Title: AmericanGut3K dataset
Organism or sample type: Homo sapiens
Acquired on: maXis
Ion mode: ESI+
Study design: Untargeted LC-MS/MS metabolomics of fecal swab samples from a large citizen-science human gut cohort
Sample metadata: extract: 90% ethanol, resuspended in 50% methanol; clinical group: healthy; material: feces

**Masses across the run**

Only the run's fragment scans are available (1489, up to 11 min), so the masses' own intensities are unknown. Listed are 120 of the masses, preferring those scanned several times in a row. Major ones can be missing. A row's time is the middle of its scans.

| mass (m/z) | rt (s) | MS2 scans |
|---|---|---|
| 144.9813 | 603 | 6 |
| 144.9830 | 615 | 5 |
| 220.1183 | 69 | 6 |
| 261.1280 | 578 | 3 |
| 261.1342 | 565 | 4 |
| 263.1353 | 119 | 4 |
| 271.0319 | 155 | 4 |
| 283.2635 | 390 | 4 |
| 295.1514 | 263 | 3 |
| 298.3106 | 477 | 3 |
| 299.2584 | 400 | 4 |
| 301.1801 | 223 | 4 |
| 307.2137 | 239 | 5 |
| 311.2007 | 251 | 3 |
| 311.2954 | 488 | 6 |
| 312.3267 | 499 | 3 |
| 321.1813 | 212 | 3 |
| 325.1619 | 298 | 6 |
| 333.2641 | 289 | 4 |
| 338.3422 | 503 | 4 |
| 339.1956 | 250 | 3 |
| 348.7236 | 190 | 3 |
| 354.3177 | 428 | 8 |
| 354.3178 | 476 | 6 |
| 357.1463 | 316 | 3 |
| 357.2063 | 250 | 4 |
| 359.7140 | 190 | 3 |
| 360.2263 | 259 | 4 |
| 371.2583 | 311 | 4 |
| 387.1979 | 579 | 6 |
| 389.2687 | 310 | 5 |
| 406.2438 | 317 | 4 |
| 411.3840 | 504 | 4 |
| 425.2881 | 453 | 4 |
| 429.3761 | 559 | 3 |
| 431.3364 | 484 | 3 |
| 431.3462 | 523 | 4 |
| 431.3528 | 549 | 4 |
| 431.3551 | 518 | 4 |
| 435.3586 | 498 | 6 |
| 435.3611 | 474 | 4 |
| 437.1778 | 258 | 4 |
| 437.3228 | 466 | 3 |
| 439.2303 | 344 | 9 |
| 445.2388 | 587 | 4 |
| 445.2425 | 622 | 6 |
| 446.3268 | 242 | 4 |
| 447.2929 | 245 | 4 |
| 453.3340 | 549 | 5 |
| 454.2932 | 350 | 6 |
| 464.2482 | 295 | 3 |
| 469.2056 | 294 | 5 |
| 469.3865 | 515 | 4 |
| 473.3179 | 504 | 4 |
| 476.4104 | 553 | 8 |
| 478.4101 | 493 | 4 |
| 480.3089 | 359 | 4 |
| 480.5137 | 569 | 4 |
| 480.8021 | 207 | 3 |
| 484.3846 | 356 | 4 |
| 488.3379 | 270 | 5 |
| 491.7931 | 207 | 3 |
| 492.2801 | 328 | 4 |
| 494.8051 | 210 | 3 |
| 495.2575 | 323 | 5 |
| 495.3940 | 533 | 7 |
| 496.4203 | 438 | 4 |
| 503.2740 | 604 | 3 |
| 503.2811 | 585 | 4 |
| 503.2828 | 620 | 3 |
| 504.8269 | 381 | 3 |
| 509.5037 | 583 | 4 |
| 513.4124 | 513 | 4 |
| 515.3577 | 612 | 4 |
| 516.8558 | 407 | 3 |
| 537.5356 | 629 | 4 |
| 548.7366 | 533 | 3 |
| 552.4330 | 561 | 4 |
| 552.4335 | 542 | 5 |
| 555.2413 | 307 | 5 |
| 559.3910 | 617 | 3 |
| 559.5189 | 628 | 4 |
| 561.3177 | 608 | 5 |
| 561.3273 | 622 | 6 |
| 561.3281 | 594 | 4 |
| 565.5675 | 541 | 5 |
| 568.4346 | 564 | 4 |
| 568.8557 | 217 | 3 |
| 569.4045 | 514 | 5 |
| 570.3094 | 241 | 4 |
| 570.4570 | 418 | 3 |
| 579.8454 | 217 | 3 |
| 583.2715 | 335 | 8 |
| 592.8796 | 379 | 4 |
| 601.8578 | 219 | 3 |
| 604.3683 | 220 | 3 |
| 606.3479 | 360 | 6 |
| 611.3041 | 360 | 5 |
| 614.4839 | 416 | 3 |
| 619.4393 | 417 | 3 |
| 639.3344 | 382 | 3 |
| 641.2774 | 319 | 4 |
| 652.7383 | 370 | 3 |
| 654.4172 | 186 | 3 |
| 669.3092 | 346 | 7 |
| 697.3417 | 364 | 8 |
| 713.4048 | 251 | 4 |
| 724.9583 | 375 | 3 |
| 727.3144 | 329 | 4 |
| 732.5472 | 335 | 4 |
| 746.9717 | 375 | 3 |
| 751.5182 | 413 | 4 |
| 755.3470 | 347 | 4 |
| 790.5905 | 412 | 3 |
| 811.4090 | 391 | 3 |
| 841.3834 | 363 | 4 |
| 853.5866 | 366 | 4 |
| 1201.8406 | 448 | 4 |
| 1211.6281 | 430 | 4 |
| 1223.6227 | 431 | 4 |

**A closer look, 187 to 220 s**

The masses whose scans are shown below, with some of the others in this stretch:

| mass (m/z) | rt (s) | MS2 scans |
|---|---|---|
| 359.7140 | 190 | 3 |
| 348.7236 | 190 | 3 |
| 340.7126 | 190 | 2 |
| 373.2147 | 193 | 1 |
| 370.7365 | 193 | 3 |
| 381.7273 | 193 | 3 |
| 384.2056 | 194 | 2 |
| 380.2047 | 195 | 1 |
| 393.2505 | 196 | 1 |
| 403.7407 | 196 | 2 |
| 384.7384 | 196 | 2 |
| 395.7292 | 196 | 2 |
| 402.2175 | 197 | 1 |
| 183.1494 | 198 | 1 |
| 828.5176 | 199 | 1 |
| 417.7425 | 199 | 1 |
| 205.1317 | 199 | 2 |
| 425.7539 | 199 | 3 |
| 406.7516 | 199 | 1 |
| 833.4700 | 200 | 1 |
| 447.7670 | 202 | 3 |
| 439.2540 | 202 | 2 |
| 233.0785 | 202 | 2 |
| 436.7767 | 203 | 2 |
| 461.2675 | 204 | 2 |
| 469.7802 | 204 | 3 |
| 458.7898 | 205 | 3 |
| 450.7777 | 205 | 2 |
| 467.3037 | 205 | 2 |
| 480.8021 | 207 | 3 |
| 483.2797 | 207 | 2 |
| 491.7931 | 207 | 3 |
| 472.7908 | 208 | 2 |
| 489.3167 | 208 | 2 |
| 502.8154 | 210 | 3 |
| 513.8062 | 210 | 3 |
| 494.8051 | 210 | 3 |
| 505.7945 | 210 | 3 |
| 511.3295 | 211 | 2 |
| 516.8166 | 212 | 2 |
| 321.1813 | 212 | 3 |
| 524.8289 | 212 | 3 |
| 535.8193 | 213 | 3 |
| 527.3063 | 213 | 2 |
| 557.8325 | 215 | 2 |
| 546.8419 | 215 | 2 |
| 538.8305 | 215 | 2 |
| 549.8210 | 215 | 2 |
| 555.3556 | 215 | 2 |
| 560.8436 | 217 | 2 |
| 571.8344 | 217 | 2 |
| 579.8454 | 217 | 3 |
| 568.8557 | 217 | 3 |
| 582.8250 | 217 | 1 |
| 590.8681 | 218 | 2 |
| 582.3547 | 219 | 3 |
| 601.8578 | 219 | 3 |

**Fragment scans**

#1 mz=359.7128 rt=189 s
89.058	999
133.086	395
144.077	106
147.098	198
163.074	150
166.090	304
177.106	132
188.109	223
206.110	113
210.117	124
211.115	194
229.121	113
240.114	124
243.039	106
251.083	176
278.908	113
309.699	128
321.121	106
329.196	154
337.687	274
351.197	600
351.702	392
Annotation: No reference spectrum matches. No formula scored well. Small ions: 133.086 C6H13O3+, 89.058 C4H9O2+. Often a marker: 133.086 (polyethylene glycol unit), 89.058 (polyethylene glycol unit); isomers are possible.

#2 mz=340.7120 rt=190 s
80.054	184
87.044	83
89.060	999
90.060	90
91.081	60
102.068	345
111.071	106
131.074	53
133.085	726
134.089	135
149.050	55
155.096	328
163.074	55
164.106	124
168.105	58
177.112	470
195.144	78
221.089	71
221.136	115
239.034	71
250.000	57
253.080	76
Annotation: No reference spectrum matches. No formula scored well. Small ions: 89.060 C4H9O2+, 87.044 C4H7O2+. Often a marker: 89.060 (polyethylene glycol unit); isomers are possible.

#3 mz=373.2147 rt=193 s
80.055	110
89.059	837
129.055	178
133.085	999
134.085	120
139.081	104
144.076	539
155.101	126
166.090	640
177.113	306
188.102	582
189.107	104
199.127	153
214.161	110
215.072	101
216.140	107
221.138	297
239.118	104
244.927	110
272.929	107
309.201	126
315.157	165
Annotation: Probably not a sample metabolite as such: magnesium adduct ion, MgC11H33N4O8+. Estimated probability 0.58.

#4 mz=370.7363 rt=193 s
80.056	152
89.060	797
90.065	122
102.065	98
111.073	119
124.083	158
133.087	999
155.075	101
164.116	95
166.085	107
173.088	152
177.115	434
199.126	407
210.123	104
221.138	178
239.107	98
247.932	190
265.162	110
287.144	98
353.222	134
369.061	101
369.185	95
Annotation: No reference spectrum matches. No formula scored well. Small ions: 102.065 C3H8N3O+, 89.060 C4H9O2+. Often a marker: 89.060 (polyethylene glycol unit); isomers are possible.

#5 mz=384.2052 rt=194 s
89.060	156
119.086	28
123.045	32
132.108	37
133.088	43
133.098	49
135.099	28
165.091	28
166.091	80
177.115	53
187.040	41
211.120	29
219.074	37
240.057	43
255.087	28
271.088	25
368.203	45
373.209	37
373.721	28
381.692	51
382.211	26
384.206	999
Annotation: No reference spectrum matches. No formula scored well. Small ions: 119.086 C9H11+, 89.060 C4H9O2+. Often a marker: 89.060 (polyethylene glycol unit); isomers are possible.

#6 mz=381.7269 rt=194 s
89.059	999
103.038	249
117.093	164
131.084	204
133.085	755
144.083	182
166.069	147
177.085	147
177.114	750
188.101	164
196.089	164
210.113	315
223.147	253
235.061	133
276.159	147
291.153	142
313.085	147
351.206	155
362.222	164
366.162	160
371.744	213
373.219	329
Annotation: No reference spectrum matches. No formula scored well. Small ions: 103.038 C4H7O3+, 89.059 C4H9O2+. Often a marker: 89.059 (polyethylene glycol unit); isomers are possible.

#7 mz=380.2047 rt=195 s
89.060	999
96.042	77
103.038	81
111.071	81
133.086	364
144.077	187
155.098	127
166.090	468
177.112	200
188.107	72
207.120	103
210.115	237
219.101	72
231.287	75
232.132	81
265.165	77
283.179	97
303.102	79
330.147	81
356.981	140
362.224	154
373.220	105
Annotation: Best ion formula, uncertain: C20H30NO6+. This scan alone may not settle the call. Estimated probability 0.74.

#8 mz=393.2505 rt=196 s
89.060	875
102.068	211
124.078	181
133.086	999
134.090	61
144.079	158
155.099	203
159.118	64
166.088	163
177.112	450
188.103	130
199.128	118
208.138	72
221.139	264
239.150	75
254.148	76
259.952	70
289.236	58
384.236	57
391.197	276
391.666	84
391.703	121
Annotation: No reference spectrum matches. No formula scored well. Small ions: 133.086 C6H13O3+, 89.060 C4H9O2+. Often a marker: 133.086 (polyethylene glycol unit), 89.060 (polyethylene glycol unit); isomers are possible.

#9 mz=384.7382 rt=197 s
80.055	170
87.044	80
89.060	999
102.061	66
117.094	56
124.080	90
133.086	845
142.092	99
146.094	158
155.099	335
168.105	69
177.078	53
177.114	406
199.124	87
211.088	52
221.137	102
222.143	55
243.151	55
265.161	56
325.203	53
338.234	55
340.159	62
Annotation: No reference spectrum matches. No formula scored well. Small ions: 89.060 C4H9O2+, 87.044 C4H7O2+. Often a marker: 89.060 (polyethylene glycol unit); isomers are possible.

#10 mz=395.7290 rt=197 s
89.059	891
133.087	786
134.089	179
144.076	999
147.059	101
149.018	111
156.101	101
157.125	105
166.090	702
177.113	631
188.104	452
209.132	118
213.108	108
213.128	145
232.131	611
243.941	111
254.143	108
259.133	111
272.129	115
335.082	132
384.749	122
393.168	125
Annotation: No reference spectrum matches. No formula scored well. Small ions: 144.076 C5H10N3O2+, 89.059 C4H9O2+. Often a marker: 89.059 (polyethylene glycol unit); isomers are possible.

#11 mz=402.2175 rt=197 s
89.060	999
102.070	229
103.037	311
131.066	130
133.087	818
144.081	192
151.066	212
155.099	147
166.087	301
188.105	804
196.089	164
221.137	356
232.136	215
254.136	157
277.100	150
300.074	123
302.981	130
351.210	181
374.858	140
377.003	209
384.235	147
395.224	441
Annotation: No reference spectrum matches. No formula scored well. Small ions: 144.081 C10H10N+, 133.087 C6H13O3+, 89.060 C4H9O2+. Often a marker: 133.087 (polyethylene glycol unit), 89.060 (polyethylene glycol unit); isomers are possible.

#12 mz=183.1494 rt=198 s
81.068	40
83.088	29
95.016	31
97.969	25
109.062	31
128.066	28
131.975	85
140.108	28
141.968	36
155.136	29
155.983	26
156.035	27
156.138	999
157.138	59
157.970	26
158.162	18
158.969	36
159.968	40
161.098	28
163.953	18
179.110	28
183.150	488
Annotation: Ion C10H19N2O+, likely [M+H]+ of C10H18N2O; structure open. This scan alone may not settle the call. Estimated probability 0.89.

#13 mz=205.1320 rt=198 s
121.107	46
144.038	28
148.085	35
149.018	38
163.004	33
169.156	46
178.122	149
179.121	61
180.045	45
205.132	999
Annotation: Comes out with scan 12, and together they fit one molecule, C10H18N2O, as [M+H]+ there and [M+Na]+ here. So this ion is probably C10H18N2NaO+.

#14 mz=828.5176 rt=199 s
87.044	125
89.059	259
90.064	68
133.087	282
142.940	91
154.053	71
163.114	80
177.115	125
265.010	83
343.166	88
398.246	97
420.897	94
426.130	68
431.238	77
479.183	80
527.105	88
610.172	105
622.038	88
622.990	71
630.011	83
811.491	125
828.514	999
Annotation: Best ion formula, uncertain: C36H78NO19+.

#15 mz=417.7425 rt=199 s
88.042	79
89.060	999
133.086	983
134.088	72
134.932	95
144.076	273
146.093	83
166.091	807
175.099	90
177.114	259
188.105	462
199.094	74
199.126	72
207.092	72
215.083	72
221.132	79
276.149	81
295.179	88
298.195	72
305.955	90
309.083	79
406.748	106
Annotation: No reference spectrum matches. No formula scored well. Small ions: 144.076 C5H10N3O2+, 133.086 C6H13O3+, 89.060 C4H9O2+. Often a marker: 133.086 (polyethylene glycol unit), 89.060 (polyethylene glycol unit); isomers are possible.

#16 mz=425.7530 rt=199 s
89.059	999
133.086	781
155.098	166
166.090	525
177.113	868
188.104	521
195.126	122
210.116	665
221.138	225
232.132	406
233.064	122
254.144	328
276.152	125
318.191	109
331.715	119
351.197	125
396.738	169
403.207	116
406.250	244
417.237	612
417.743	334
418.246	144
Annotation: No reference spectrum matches. No formula scored well. Small ions: 133.086 C6H13O3+, 89.059 C4H9O2+. Often a marker: 133.086 (polyethylene glycol unit), 89.059 (polyethylene glycol unit); isomers are possible.

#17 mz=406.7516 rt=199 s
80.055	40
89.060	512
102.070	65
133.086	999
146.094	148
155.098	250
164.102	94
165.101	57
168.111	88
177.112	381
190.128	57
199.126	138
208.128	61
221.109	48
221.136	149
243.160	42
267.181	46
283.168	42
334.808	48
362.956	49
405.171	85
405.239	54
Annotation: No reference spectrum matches. No formula scored well. Small ions: 133.086 C6H13O3+, 89.060 C4H9O2+. Often a marker: 133.086 (polyethylene glycol unit), 89.060 (polyethylene glycol unit); isomers are possible.

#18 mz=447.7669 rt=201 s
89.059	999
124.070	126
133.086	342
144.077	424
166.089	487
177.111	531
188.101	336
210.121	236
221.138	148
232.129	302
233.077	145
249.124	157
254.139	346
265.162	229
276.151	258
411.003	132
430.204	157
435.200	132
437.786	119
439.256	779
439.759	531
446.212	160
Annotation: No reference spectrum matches. No formula scored well. Small ions: 133.086 C6H13O3+, 89.059 C4H9O2+. Often a marker: 133.086 (polyethylene glycol unit), 89.059 (polyethylene glycol unit); isomers are possible.

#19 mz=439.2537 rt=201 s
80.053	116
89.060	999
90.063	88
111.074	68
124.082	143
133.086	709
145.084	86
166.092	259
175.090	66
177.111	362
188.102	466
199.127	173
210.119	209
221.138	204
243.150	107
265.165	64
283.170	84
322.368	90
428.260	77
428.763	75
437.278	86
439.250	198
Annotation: Best ion formula, uncertain: C20H39O10+. This scan alone may not settle the call. Estimated probability 0.78.

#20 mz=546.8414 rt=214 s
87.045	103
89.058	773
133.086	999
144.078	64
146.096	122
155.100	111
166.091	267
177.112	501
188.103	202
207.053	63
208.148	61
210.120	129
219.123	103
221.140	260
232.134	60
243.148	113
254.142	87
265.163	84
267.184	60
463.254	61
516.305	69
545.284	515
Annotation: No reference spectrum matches. No formula scored well. Small ions: 146.096 C10H12N+, 133.086 C6H13O3+, 89.058 C4H9O2+, 87.045 C4H7O2+. Often a marker: 133.086 (polyethylene glycol unit), 89.058 (polyethylene glycol unit); isomers are possible.

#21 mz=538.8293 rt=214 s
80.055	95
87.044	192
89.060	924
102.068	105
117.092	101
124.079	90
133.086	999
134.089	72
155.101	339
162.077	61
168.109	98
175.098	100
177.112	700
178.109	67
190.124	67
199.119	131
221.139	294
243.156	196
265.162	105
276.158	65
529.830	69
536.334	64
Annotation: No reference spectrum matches. No formula scored well. Small ions: 133.086 C6H13O3+, 117.092 C6H13O2+, 89.060 C4H9O2+, 87.044 C4H7O2+. Often a marker: 133.086 (polyethylene glycol unit), 89.060 (polyethylene glycol unit); isomers are possible.

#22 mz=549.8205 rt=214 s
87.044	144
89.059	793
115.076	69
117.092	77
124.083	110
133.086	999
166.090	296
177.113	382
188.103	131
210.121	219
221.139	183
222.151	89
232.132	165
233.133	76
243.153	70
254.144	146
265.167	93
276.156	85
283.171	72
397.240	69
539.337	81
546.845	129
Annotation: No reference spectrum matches. No formula scored well. Small ions: 133.086 C6H13O3+, 117.092 C6H13O2+, 115.076 C6H11O2+, 89.059 C4H9O2+, 87.044 C4H7O2+. Often a marker: 133.086 (polyethylene glycol unit), 89.059 (polyethylene glycol unit); isomers are possible.

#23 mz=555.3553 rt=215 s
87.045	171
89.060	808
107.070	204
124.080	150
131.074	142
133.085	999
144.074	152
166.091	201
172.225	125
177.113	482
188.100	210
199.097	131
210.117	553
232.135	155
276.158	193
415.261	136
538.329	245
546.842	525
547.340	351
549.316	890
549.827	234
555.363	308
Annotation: Best ion formula, uncertain: C30H51O9+. This scan alone may not settle the call. Some main peaks are unassigned, so the spectrum may be mixed.

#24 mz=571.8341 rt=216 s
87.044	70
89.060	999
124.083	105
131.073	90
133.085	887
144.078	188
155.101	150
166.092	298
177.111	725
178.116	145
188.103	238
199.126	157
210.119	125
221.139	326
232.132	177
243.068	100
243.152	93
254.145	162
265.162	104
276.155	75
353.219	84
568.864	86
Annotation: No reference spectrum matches. No formula scored well. Small ions: 89.060 C4H9O2+, 87.044 C4H7O2+. Often a marker: 89.060 (polyethylene glycol unit); isomers are possible.

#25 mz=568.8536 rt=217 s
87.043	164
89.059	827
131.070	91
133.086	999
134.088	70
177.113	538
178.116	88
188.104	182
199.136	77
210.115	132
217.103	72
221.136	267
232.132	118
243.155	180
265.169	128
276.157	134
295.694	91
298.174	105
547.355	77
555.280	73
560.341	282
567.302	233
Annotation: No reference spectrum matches. No formula scored well. Small ions: 133.086 C6H13O3+, 89.059 C4H9O2+, 87.043 C4H7O2+. Often a marker: 133.086 (polyethylene glycol unit), 89.059 (polyethylene glycol unit); isomers are possible.

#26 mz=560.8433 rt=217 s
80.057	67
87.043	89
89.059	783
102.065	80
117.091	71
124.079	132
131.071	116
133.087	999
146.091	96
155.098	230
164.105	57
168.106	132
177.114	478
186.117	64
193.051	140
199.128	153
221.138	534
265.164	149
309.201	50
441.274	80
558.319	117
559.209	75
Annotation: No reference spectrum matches. No formula scored well. Small ions: 146.091 C5H12N3O2+, 133.087 C6H13O3+, 131.071 C6H11O3+, 89.059 C4H9O2+, 87.043 C4H7O2+. Often a marker: 133.087 (polyethylene glycol unit), 89.059 (polyethylene glycol unit); isomers are possible.

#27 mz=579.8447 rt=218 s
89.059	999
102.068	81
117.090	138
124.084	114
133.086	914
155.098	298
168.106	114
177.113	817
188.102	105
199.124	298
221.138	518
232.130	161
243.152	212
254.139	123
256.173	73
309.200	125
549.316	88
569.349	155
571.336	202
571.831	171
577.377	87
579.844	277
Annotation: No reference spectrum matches. No formula scored well. Small ions: 133.086 C6H13O3+, 89.059 C4H9O2+. Often a marker: 133.086 (polyethylene glycol unit), 89.059 (polyethylene glycol unit); isomers are possible.

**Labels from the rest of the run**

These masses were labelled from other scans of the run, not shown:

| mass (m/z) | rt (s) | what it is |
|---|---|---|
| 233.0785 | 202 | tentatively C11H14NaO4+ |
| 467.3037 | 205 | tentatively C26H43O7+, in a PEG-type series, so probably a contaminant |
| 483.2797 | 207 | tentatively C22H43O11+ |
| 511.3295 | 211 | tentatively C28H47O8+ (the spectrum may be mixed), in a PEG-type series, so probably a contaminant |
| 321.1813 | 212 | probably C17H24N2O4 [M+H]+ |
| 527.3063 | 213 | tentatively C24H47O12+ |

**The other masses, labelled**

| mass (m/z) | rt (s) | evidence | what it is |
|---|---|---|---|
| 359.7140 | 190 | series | probably an ethoxylated polymer, in a series 44.026 Da apart in neutral mass |
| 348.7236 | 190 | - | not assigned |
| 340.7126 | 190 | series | probably an ethoxylated polymer, in a series 44.026 Da apart in neutral mass |
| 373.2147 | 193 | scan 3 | probably a magnesium adduct ion |
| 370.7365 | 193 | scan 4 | not assigned |
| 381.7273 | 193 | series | probably an ethoxylated polymer, in a series 44.026 Da apart in neutral mass |
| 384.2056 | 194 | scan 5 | not assigned |
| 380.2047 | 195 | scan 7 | tentatively C20H30NO6+ |
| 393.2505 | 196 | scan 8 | not assigned |
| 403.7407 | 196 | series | probably an ethoxylated polymer, in a series 44.026 Da apart in neutral mass |
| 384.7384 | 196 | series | probably an ethoxylated polymer, in a series 44.026 Da apart in neutral mass |
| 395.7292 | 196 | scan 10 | not assigned |
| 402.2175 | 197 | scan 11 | not assigned |
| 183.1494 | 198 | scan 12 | probably C10H18N2O [M+H]+ |
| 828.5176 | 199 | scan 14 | tentatively C36H78NO19+ |
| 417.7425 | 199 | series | probably an ethoxylated polymer, in a series 44.026 Da apart in neutral mass |
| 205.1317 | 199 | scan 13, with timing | probably [M+Na]+ of the molecule that gives 183.1494 (C10H18N2O) |
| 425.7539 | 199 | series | probably an ethoxylated polymer, in a series 44.026 Da apart in neutral mass |
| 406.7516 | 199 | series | probably an ethoxylated polymer, in a series 44.026 Da apart in neutral mass |
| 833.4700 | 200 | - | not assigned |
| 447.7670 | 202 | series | probably an ethoxylated polymer, in a series 44.026 Da apart in neutral mass |
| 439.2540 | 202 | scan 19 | tentatively C20H39O10+ |
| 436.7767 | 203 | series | probably an ethoxylated polymer, in a series 44.026 Da apart in neutral mass |
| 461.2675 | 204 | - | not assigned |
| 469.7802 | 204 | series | probably an ethoxylated polymer, in a series 44.026 Da apart in neutral mass |
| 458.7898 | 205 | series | probably an ethoxylated polymer, in a series 44.026 Da apart in neutral mass |
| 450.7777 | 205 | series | probably an ethoxylated polymer, in a series 44.026 Da apart in neutral mass |
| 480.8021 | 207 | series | probably an ethoxylated polymer, in a series 44.026 Da apart in neutral mass |
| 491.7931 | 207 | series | probably an ethoxylated polymer, in a series 44.026 Da apart in neutral mass |
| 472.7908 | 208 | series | probably an ethoxylated polymer, in a series 44.026 Da apart in neutral mass |
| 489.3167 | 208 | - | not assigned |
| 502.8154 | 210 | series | probably an ethoxylated polymer, in a series 44.026 Da apart in neutral mass |
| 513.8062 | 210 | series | probably an ethoxylated polymer, in a series 44.026 Da apart in neutral mass |
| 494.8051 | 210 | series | probably an ethoxylated polymer, in a series 44.026 Da apart in neutral mass |
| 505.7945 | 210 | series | probably an ethoxylated polymer, in a series 44.026 Da apart in neutral mass |
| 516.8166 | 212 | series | probably an ethoxylated polymer, in a series 44.026 Da apart in neutral mass |
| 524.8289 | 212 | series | probably an ethoxylated polymer, in a series 44.026 Da apart in neutral mass |
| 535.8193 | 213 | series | probably an ethoxylated polymer, in a series 44.026 Da apart in neutral mass |
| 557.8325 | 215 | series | probably an ethoxylated polymer, in a series 44.026 Da apart in neutral mass |
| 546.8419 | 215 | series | probably an ethoxylated polymer, in a series 44.026 Da apart in neutral mass |
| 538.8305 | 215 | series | probably an ethoxylated polymer, in a series 44.026 Da apart in neutral mass |
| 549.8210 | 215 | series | probably an ethoxylated polymer, in a series 44.026 Da apart in neutral mass |
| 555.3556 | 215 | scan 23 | tentatively C30H51O9+ (the spectrum may be mixed), in a PEG-type series, so probably a contaminant |
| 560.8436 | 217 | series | probably an ethoxylated polymer, in a series 44.026 Da apart in neutral mass |
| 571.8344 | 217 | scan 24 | not assigned |
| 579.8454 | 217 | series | probably an ethoxylated polymer, in a series 44.026 Da apart in neutral mass |
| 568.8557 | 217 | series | probably an ethoxylated polymer, in a series 44.026 Da apart in neutral mass |
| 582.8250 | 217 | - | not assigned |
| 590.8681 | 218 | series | probably an ethoxylated polymer, in a series 44.026 Da apart in neutral mass |
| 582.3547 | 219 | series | probably an ethoxylated polymer, in a series 44.026 Da apart in neutral mass |
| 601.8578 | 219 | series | probably an ethoxylated polymer, in a series 44.026 Da apart in neutral mass |

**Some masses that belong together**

- At 198 s, 2 masses probably come from one molecule, C10H18N2O: 183.1494 [M+H]+ and 205.1317 [M+Na]+.